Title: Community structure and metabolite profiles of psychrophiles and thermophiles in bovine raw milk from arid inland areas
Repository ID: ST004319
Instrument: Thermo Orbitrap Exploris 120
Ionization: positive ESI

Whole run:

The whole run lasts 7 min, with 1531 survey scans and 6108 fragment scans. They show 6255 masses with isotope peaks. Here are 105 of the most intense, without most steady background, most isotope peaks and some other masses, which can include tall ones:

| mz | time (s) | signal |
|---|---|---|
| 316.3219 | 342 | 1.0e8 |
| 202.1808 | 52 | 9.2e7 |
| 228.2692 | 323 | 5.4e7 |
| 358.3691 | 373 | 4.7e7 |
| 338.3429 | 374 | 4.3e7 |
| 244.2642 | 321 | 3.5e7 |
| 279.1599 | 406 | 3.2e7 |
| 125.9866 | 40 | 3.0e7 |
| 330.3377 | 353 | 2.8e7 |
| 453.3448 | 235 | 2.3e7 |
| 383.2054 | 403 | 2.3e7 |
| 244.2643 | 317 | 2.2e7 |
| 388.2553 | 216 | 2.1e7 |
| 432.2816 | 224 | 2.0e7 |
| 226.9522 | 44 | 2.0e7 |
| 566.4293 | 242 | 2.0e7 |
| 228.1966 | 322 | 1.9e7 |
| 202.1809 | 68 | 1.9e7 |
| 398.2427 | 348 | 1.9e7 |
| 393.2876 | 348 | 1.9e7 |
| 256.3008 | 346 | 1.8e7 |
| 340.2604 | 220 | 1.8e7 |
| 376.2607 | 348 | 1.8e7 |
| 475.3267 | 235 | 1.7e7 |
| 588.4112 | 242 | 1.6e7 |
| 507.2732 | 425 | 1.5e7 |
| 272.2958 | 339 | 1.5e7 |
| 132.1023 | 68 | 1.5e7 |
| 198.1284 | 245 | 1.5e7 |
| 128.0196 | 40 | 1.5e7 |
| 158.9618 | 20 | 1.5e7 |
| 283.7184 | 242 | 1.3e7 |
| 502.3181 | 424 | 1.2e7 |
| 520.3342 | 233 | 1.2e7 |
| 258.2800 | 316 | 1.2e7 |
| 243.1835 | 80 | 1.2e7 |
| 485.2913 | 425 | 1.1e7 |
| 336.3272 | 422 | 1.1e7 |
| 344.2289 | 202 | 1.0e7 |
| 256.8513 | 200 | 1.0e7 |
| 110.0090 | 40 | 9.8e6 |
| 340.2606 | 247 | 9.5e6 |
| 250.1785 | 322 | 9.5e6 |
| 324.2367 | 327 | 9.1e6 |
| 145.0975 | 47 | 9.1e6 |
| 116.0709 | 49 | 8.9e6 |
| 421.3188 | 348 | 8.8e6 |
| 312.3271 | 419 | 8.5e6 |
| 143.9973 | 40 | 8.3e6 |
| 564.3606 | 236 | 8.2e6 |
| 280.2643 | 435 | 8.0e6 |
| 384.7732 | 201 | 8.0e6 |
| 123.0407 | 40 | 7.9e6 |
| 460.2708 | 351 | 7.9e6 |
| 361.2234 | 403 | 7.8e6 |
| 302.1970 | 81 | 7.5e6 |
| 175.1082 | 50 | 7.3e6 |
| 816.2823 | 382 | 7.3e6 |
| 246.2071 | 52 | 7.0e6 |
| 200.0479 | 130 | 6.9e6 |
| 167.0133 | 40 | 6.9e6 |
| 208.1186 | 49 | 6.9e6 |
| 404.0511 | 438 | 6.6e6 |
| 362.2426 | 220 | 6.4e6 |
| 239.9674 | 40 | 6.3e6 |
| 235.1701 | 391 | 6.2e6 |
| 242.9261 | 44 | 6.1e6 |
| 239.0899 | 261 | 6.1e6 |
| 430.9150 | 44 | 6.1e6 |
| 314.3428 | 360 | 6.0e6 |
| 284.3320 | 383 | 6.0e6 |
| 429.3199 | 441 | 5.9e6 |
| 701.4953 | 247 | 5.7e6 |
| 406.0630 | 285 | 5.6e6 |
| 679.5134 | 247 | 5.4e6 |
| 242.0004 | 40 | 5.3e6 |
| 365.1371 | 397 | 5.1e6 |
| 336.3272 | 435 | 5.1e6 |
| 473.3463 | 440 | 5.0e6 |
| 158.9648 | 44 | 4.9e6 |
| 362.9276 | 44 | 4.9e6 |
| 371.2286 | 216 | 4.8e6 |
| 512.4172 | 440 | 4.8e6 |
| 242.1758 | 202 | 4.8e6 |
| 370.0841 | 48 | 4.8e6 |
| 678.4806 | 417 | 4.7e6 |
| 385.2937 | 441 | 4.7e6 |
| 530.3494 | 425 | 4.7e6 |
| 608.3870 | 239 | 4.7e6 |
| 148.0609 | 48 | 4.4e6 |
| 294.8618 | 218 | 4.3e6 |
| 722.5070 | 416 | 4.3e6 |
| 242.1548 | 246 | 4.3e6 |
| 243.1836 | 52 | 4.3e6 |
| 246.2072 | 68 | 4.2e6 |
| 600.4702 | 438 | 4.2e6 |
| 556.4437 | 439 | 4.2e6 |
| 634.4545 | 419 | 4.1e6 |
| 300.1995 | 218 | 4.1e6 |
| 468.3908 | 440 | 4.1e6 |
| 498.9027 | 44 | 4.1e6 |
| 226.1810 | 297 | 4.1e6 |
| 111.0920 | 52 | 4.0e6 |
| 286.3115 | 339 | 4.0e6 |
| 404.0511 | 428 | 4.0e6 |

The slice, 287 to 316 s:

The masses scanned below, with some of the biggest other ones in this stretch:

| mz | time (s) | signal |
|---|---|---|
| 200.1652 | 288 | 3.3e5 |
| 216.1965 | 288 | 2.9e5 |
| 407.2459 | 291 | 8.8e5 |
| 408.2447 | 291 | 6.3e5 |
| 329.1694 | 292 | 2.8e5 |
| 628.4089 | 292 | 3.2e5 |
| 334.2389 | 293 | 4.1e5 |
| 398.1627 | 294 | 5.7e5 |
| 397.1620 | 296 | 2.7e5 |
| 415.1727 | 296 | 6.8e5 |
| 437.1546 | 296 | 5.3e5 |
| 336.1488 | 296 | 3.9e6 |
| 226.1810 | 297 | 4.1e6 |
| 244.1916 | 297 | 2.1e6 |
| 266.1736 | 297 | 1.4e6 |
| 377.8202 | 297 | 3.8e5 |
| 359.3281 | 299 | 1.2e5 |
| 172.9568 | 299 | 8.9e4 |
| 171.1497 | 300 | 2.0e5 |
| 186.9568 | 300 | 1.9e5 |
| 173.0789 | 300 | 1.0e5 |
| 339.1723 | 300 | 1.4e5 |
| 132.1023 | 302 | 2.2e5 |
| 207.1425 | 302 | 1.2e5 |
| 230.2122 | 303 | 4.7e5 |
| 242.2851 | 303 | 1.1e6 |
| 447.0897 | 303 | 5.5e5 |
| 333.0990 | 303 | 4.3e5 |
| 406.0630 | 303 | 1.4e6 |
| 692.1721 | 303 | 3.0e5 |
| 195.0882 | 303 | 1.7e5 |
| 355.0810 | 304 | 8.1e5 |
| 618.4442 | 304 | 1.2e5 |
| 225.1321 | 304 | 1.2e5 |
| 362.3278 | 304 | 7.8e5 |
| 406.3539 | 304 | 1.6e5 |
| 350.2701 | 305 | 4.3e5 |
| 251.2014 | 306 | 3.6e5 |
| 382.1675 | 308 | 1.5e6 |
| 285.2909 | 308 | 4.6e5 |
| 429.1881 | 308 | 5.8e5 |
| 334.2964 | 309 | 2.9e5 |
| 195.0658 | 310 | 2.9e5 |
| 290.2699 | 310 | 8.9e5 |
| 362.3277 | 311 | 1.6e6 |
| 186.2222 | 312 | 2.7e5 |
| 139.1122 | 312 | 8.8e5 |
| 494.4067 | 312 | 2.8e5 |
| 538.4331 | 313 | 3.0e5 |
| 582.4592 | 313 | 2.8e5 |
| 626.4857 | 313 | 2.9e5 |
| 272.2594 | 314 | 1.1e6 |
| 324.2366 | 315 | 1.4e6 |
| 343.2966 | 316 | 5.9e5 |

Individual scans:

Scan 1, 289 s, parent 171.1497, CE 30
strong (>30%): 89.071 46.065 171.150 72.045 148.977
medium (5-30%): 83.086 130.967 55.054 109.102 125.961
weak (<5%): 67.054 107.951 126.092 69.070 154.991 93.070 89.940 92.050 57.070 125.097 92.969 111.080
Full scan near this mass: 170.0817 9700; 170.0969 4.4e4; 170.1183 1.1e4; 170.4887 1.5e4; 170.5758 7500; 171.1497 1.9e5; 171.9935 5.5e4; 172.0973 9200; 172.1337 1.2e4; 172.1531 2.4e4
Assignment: [M+H]+ of C9H18N2O, probably 3-Cyclohexyl-1,1-dimethylurea, CN(C)C(=O)NC1CCCCC1. Likely class: Organic carbonic acids and derivatives.
Possible structures for C9H18N2O [M+H]+ (probability):
- 3-Cyclohexyl-1,1-dimethylurea, CN(C)C(=O)NC1CCCCC1, p=89%
- something else, p=11%
Peak assignments:
- 46.065 C2H8N+
- 55.054 C4H7+
- 67.054 C5H7+
- 72.045 C3H6NO+ (C6H13N lost)
- 83.086 C6H11+ from *C1CCCCC1
- 89.071 C3H9N2O+ (C6H10 lost)
- 109.102 C8H13+ (CH6N2O lost)
- 126.092 C7H12NO+ (C2H7N lost)
- 171.150 C9H19N2O+ precursor

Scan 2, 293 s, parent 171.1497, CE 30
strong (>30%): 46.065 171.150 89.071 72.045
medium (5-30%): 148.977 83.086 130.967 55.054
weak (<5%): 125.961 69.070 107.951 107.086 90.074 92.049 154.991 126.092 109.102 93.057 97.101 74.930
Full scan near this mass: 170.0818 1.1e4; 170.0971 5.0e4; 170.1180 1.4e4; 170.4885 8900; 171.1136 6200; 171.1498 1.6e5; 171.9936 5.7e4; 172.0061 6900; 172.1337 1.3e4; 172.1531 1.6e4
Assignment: [M+H]+ of C9H18N2O, probably 3-Cyclohexyl-1,1-dimethylurea, CN(C)C(=O)NC1CCCCC1. Likely class: Organic carbonic acids and derivatives.
Possible structures for C9H18N2O [M+H]+ (probability):
- 3-Cyclohexyl-1,1-dimethylurea, CN(C)C(=O)NC1CCCCC1, p=90%
- something else, p=10%
Peak assignments:
- 46.065 C2H8N+
- 55.054 C4H7+
- 72.045 C3H6NO+ (C6H13N lost)
- 83.086 C6H11+ from *C1CCCCC1
- 89.071 C3H9N2O+ (C6H10 lost)
- 171.150 C9H19N2O+ precursor

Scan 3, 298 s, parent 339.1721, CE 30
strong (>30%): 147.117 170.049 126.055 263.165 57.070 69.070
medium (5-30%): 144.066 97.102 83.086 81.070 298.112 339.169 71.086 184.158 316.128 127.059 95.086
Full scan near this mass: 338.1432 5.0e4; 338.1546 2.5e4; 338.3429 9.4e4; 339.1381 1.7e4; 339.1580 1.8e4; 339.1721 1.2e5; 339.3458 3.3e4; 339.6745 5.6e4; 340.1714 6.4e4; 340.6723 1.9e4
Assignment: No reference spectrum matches. No confident formula. Low-mass fragments fit 147.117 C11H15+, 144.066 C6H10NO3+, 126.055 C6H8NO2+, 97.102 C7H13+, 95.086 C7H11+, 83.086 C6H11+, 81.070 C6H9+, 71.086 C5H11+, 69.070 C5H9+, 57.070 C4H9+. The spectrum may be mixed.

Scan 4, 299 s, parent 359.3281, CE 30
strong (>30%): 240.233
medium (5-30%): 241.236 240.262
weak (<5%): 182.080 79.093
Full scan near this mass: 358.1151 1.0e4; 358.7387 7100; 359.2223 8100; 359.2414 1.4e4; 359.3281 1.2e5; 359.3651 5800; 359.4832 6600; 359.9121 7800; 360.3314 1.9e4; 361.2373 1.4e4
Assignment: Ion formula C20H43N2O3+; adduct and structure open.
Peak assignments:
- 240.233 C15H30NO+

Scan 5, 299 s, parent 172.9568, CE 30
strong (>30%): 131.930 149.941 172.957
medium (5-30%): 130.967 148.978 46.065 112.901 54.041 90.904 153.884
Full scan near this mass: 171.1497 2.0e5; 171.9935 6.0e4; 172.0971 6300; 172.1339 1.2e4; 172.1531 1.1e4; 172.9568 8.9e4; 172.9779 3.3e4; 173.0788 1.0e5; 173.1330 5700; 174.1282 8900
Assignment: Likely inorganic or metal-containing ion. The spectrum may be mixed.

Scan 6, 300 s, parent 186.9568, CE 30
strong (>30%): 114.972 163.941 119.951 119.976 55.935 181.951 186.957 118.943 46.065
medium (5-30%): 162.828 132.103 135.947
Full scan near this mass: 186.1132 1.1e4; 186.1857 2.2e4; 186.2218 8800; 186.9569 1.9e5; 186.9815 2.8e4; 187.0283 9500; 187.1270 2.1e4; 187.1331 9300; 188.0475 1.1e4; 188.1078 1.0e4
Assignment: Likely inorganic or metal-containing ion.

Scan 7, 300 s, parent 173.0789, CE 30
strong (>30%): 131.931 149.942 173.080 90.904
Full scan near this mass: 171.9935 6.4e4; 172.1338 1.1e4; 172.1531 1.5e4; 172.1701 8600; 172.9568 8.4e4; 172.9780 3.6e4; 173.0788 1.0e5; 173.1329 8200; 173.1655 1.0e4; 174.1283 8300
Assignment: Likely inorganic or metal-containing ion. The spectrum may be mixed.

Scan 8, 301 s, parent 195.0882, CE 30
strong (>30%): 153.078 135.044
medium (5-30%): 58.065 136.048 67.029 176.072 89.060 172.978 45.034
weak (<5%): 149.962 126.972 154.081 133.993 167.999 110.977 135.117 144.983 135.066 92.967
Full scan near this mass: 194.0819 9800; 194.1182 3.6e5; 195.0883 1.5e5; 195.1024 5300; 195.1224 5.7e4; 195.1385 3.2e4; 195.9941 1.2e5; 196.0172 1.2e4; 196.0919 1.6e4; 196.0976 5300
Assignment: Ion formula C8H11N4O2+; adduct and structure open.
Peak assignments:
- 45.034 C2H5O+
- 58.065 C3H8N+
- 67.029 C3H3N2+
- 153.078 C6H9N4O+ (C2H2O lost)

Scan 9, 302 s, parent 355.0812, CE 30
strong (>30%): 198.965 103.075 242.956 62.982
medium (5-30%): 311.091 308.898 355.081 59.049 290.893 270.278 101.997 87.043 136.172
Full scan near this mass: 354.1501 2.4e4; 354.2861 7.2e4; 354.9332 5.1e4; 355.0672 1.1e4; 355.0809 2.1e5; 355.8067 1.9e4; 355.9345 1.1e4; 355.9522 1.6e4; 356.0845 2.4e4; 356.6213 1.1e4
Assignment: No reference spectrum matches. No confident formula. Losses from the precursor: CO2 to 311.091. Low-mass fragments fit 59.049 C3H7O+.

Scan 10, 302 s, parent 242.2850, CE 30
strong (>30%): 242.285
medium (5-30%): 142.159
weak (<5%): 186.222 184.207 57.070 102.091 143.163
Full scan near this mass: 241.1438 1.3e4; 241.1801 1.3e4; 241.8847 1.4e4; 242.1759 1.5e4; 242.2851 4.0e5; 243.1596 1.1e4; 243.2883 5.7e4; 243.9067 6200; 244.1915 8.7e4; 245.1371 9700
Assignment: C16H36N, seen as [M]+; assigned to Tetrabutylammonium, CCCC[N+](CCCC)(CCCC)CCCC. Likely class: Organonitrogen compounds.
Possible structures for C16H36N [M]+ (probability):
- Tetrabutylammonium, CCCC[N+](CCCC)(CCCC)CCCC, p=94%
- something else, p=6%
Peak assignments:
- 57.070 C4H9+ from *CCCC
- 142.159 C9H20N+
- 184.207 C12H26N+ (C4H10 lost)
- 186.222 C12H28N+ (C4H8 lost)
- 242.285 C16H36N+ precursor

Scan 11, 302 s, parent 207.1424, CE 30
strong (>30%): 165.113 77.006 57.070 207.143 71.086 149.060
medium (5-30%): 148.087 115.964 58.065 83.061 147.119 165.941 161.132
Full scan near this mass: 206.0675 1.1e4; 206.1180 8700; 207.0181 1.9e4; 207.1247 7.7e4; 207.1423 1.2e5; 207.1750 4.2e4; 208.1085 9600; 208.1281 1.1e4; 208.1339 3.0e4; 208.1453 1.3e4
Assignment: Tentative composition C10H23O2S+. The call may need more than this one scan. The spectrum may be mixed.

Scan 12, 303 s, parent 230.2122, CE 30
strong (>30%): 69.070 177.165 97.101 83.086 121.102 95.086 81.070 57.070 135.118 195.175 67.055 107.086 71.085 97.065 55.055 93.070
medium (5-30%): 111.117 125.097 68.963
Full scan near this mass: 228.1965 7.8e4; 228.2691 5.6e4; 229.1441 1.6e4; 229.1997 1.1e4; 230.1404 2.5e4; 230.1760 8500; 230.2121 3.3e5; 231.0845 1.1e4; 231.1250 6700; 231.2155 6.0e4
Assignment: Ion formula C13H28NO2+; adduct and structure open. Likely class: Fatty Acyls.
Peak assignments:
- 55.055 C4H7+
- 57.070 C4H9+
- 67.055 C5H7+
- 69.070 C5H9+
- 71.085 C5H11+
- 81.070 C6H9+
- 83.086 C6H11+
- 93.070 C7H9+
- 95.086 C7H11+
- 97.065 C6H9O+
- 97.101 C7H13+
- 107.086 C8H11+
- 111.117 C8H15+
- 121.102 C9H13+
- 125.097 C8H13O+
- 135.118 C10H15+
- 177.165 C13H21+ (2 H2O + NH3 lost)
- 195.175 C13H23O+ (H2O + NH3 lost)

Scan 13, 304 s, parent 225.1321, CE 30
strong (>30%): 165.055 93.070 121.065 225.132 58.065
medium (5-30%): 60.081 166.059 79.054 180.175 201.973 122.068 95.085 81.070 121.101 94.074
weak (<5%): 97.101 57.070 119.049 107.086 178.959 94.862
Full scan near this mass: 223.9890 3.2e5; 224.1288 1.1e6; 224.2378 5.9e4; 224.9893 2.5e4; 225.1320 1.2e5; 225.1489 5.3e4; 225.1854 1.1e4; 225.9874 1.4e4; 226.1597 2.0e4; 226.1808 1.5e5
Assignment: Ion formula C12H18NO3+; adduct and structure open. What was isolated is the M+1 isotope of that ion.

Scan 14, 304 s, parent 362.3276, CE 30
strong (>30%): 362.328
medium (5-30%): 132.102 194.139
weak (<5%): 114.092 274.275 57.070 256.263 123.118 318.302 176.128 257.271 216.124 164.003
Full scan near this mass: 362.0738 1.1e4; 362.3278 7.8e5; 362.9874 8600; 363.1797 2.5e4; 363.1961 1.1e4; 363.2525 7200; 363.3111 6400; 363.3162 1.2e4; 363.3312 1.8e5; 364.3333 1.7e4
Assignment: Ion formula C20H44NO4+; adduct and structure open. Likely class: Organooxygen compounds.
Peak assignments:
- 57.070 C4H9+
- 114.092 C6H12NO+
- 123.118 C9H15+
- 132.102 C6H14NO2+
- 176.128 C8H18NO3+
- 194.139 C8H20NO4+
- 274.275 C16H36NO2+ (C4H8O2 lost)
- 318.302 C18H40NO3+ (C2H4O lost)
- 362.328 C20H44NO4+ precursor

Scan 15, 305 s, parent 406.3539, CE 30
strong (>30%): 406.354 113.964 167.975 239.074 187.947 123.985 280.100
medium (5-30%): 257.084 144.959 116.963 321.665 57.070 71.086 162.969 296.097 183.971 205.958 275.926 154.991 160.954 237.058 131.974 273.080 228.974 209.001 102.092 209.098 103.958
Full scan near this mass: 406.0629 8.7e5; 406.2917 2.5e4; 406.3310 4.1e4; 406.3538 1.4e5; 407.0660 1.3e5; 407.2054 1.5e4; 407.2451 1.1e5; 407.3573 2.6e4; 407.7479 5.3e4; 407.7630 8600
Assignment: Tentative composition C22H48NO5+. A better scan would help confirm this. Some main peaks are unassigned, so the spectrum may be mixed. The spectrum may be mixed.

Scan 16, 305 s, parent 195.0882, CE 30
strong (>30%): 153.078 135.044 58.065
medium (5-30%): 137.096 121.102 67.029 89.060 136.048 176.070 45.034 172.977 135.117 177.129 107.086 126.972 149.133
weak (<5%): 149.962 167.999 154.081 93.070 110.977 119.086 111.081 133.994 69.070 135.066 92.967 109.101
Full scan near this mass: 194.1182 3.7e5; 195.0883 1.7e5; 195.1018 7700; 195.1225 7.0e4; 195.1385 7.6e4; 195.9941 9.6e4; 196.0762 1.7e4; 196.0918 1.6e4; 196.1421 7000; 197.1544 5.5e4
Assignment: Ion formula C8H11N4O2+; adduct and structure open.
Peak assignments:
- 45.034 C2H5O+
- 58.065 C3H8N+
- 67.029 C3H3N2+
- 153.078 C6H9N4O+ (C2H2O lost)

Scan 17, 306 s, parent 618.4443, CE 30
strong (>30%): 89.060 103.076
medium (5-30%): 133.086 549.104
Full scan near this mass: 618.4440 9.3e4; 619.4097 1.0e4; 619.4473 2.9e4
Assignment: [M+NH4]+ of C29H60O12; a weak lead is CCCCCCCOCCOCCOCCOCCOCCOCCOCCOCCOCCOCCOCCO or something close to it.
Possible structures for C29H60O12 [M+NH4]+ (probability):
- CCCCCCCOCCOCCOCCOCCOCCOCCOCCOCCOCCOCCOCCO, p=37%
- something else, p=63%
Peak assignments:
- 89.060 C4H9O2+
- 103.076 C5H11O2+
- 133.086 C6H13O3+

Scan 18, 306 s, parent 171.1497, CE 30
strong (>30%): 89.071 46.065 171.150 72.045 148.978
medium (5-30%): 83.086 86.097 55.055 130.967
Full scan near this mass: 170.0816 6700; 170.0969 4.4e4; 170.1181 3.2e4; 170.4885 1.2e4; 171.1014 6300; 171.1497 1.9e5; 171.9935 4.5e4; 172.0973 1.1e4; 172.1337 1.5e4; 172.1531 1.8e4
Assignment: C9H18N2O, seen as [M+H]+; assigned to 3-Cyclohexyl-1,1-dimethylurea, CN(C)C(=O)NC1CCCCC1. Likely class: Organic carbonic acids and derivatives.
Possible structures for C9H18N2O [M+H]+ (probability):
- 3-Cyclohexyl-1,1-dimethylurea, CN(C)C(=O)NC1CCCCC1, p=90%
- something else, p=10%
Peak assignments:
- 46.065 C2H8N+
- 55.055 C4H7+
- 72.045 C3H6NO+ (C6H13N lost)
- 83.086 C6H11+ from *C1CCCCC1
- 86.097 C5H12N+ (C4H7NO lost)
- 89.071 C3H9N2O+ (C6H10 lost)
- 171.150 C9H19N2O+ precursor

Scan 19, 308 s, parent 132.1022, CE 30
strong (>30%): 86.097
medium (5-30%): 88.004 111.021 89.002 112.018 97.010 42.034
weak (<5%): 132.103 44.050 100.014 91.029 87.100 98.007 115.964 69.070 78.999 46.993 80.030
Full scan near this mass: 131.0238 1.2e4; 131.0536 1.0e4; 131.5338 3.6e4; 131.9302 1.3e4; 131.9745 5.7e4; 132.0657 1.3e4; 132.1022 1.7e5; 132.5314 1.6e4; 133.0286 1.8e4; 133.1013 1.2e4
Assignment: Ion C6H14NO2+, likely [M+H]+ of C6H13NO2; structure open. Likely class: Carboxylic acids and derivatives.
Possible structures for C6H13NO2 [M+H]+ (probability):
- Leucine, CC(C)CC(N)C(=O)O, p=13%
- Isoleucine, CCC(C)C(N)C(=O)O, p=6%
- Norleucine, CCCCC(N)C(=O)O, p=4%
- something else, p=77%
Peak assignments:
- 42.034 C2H4N+ (C4H10O2 lost)
- 86.097 C5H12N+ (CH2O2 lost)
- 132.103 C6H14NO2+ precursor

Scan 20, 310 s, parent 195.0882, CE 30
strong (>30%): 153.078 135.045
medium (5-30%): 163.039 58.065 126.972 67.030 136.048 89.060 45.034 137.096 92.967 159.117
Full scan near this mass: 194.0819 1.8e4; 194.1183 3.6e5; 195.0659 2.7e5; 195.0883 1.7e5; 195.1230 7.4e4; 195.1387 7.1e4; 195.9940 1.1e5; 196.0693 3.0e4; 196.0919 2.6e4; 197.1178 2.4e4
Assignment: Ion formula C8H11N4O2+; adduct and structure open.
Peak assignments:
- 45.034 C2H5O+
- 58.065 C3H8N+
- 67.030 C3H3N2+
- 153.078 C6H9N4O+ (C2H2O lost)
- 163.039 C7H5N3O2+•

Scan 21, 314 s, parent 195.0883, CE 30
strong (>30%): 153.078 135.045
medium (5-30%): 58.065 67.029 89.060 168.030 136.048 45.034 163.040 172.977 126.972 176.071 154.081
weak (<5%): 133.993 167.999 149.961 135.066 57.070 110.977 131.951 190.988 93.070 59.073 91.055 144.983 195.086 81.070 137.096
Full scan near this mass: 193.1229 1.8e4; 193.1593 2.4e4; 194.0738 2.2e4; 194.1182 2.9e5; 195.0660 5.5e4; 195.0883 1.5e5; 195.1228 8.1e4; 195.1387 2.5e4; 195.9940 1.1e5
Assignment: Ion formula C8H11N4O2+; adduct and structure open.
Peak assignments:
- 45.034 C2H5O+
- 58.065 C3H8N+
- 67.029 C3H3N2+
- 153.078 C6H9N4O+ (C2H2O lost)
- 195.086 C8H11N4O2+ precursor

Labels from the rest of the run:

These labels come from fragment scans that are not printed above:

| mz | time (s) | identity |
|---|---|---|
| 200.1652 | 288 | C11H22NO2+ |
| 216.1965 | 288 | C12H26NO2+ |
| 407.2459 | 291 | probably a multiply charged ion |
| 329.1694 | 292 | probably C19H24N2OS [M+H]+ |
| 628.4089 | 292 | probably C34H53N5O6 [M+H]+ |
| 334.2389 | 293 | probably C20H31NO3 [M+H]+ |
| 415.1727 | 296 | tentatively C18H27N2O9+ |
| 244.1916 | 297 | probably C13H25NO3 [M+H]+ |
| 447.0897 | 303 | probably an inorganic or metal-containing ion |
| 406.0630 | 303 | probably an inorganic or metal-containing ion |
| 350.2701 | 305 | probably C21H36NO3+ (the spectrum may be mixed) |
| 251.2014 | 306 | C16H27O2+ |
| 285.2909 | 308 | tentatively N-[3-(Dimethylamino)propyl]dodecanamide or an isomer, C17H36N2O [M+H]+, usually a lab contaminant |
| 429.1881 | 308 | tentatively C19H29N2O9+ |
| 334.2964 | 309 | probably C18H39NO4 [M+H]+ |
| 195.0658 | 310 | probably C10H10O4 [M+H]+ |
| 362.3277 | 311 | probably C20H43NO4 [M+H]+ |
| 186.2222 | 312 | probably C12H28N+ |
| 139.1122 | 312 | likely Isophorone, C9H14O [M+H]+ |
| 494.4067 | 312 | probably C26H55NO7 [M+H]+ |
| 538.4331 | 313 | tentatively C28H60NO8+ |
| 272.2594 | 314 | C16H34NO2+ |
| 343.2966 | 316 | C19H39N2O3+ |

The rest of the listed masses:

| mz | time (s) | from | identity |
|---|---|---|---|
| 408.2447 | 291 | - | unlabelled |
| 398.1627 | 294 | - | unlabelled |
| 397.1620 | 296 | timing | probably [M+H-H2O]+ of the molecule that gives 415.1727 (tentatively C18H26N2O9) |
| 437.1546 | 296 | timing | probably [M+Na]+ of the molecule that gives 415.1727 (tentatively C18H26N2O9) |
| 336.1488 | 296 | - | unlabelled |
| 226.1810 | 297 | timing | probably [M+H-H2O]+ of the molecule that gives 244.1916 (C13H25NO3) |
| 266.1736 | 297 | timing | probably [M+Na]+ of the molecule that gives 244.1916 (C13H25NO3) |
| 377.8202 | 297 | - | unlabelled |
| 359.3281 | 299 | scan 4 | C20H43N2O3+ |
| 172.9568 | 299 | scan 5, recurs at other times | probably an inorganic or metal-containing ion (perhaps background, or a peak's tail) |
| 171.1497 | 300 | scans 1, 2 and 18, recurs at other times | likely 3-Cyclohexyl-1,1-dimethylurea, C9H18N2O [M+H]+ (perhaps background, or a peak's tail) |
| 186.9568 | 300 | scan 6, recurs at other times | probably an inorganic or metal-containing ion (perhaps background, or a peak's tail) |
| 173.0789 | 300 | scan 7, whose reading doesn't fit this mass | unlabelled |
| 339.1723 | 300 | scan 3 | unlabelled |
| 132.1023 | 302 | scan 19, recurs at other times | probably C6H13NO2 [M+H]+ (perhaps background, or a peak's tail) |
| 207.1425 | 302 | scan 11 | tentatively C10H23O2S+ (the spectrum may be mixed) |
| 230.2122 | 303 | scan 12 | C13H28NO2+ |
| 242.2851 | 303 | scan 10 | Tetrabutylammonium, C16H36N [M]+, usually a lab contaminant |
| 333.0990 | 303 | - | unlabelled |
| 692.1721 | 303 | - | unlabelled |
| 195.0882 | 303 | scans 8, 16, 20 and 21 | C8H11N4O2+ |
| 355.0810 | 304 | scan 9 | unlabelled |
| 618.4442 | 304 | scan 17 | tentatively CCCCCCCOCCOCCOCCOCCOCCOCCOCCOCCOCCOCCOCCO or an isomer, C29H60O12 [M+NH4]+, usually a lab contaminant |
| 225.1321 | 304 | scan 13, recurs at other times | perhaps an isotope peak of C12H18NO3+ (perhaps background, or a peak's tail) |
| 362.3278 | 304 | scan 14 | C20H44NO4+ |
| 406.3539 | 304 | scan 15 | tentatively C22H48NO5+ (the spectrum may be mixed) |
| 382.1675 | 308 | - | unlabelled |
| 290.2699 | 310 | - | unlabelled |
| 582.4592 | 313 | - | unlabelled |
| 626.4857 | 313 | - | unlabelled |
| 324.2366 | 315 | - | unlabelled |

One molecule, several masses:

- At 296 s, 3 masses probably come from one molecule, C18H26N2O9: 415.1727 [M+H]+, 437.1546 [M+Na]+ and 397.1620 [M+H-H2O]+.
- At 297 s, 3 masses probably come from one molecule, C13H25NO3: 244.1916 [M+H]+, 266.1736 [M+Na]+ and 226.1810 [M+H-H2O]+.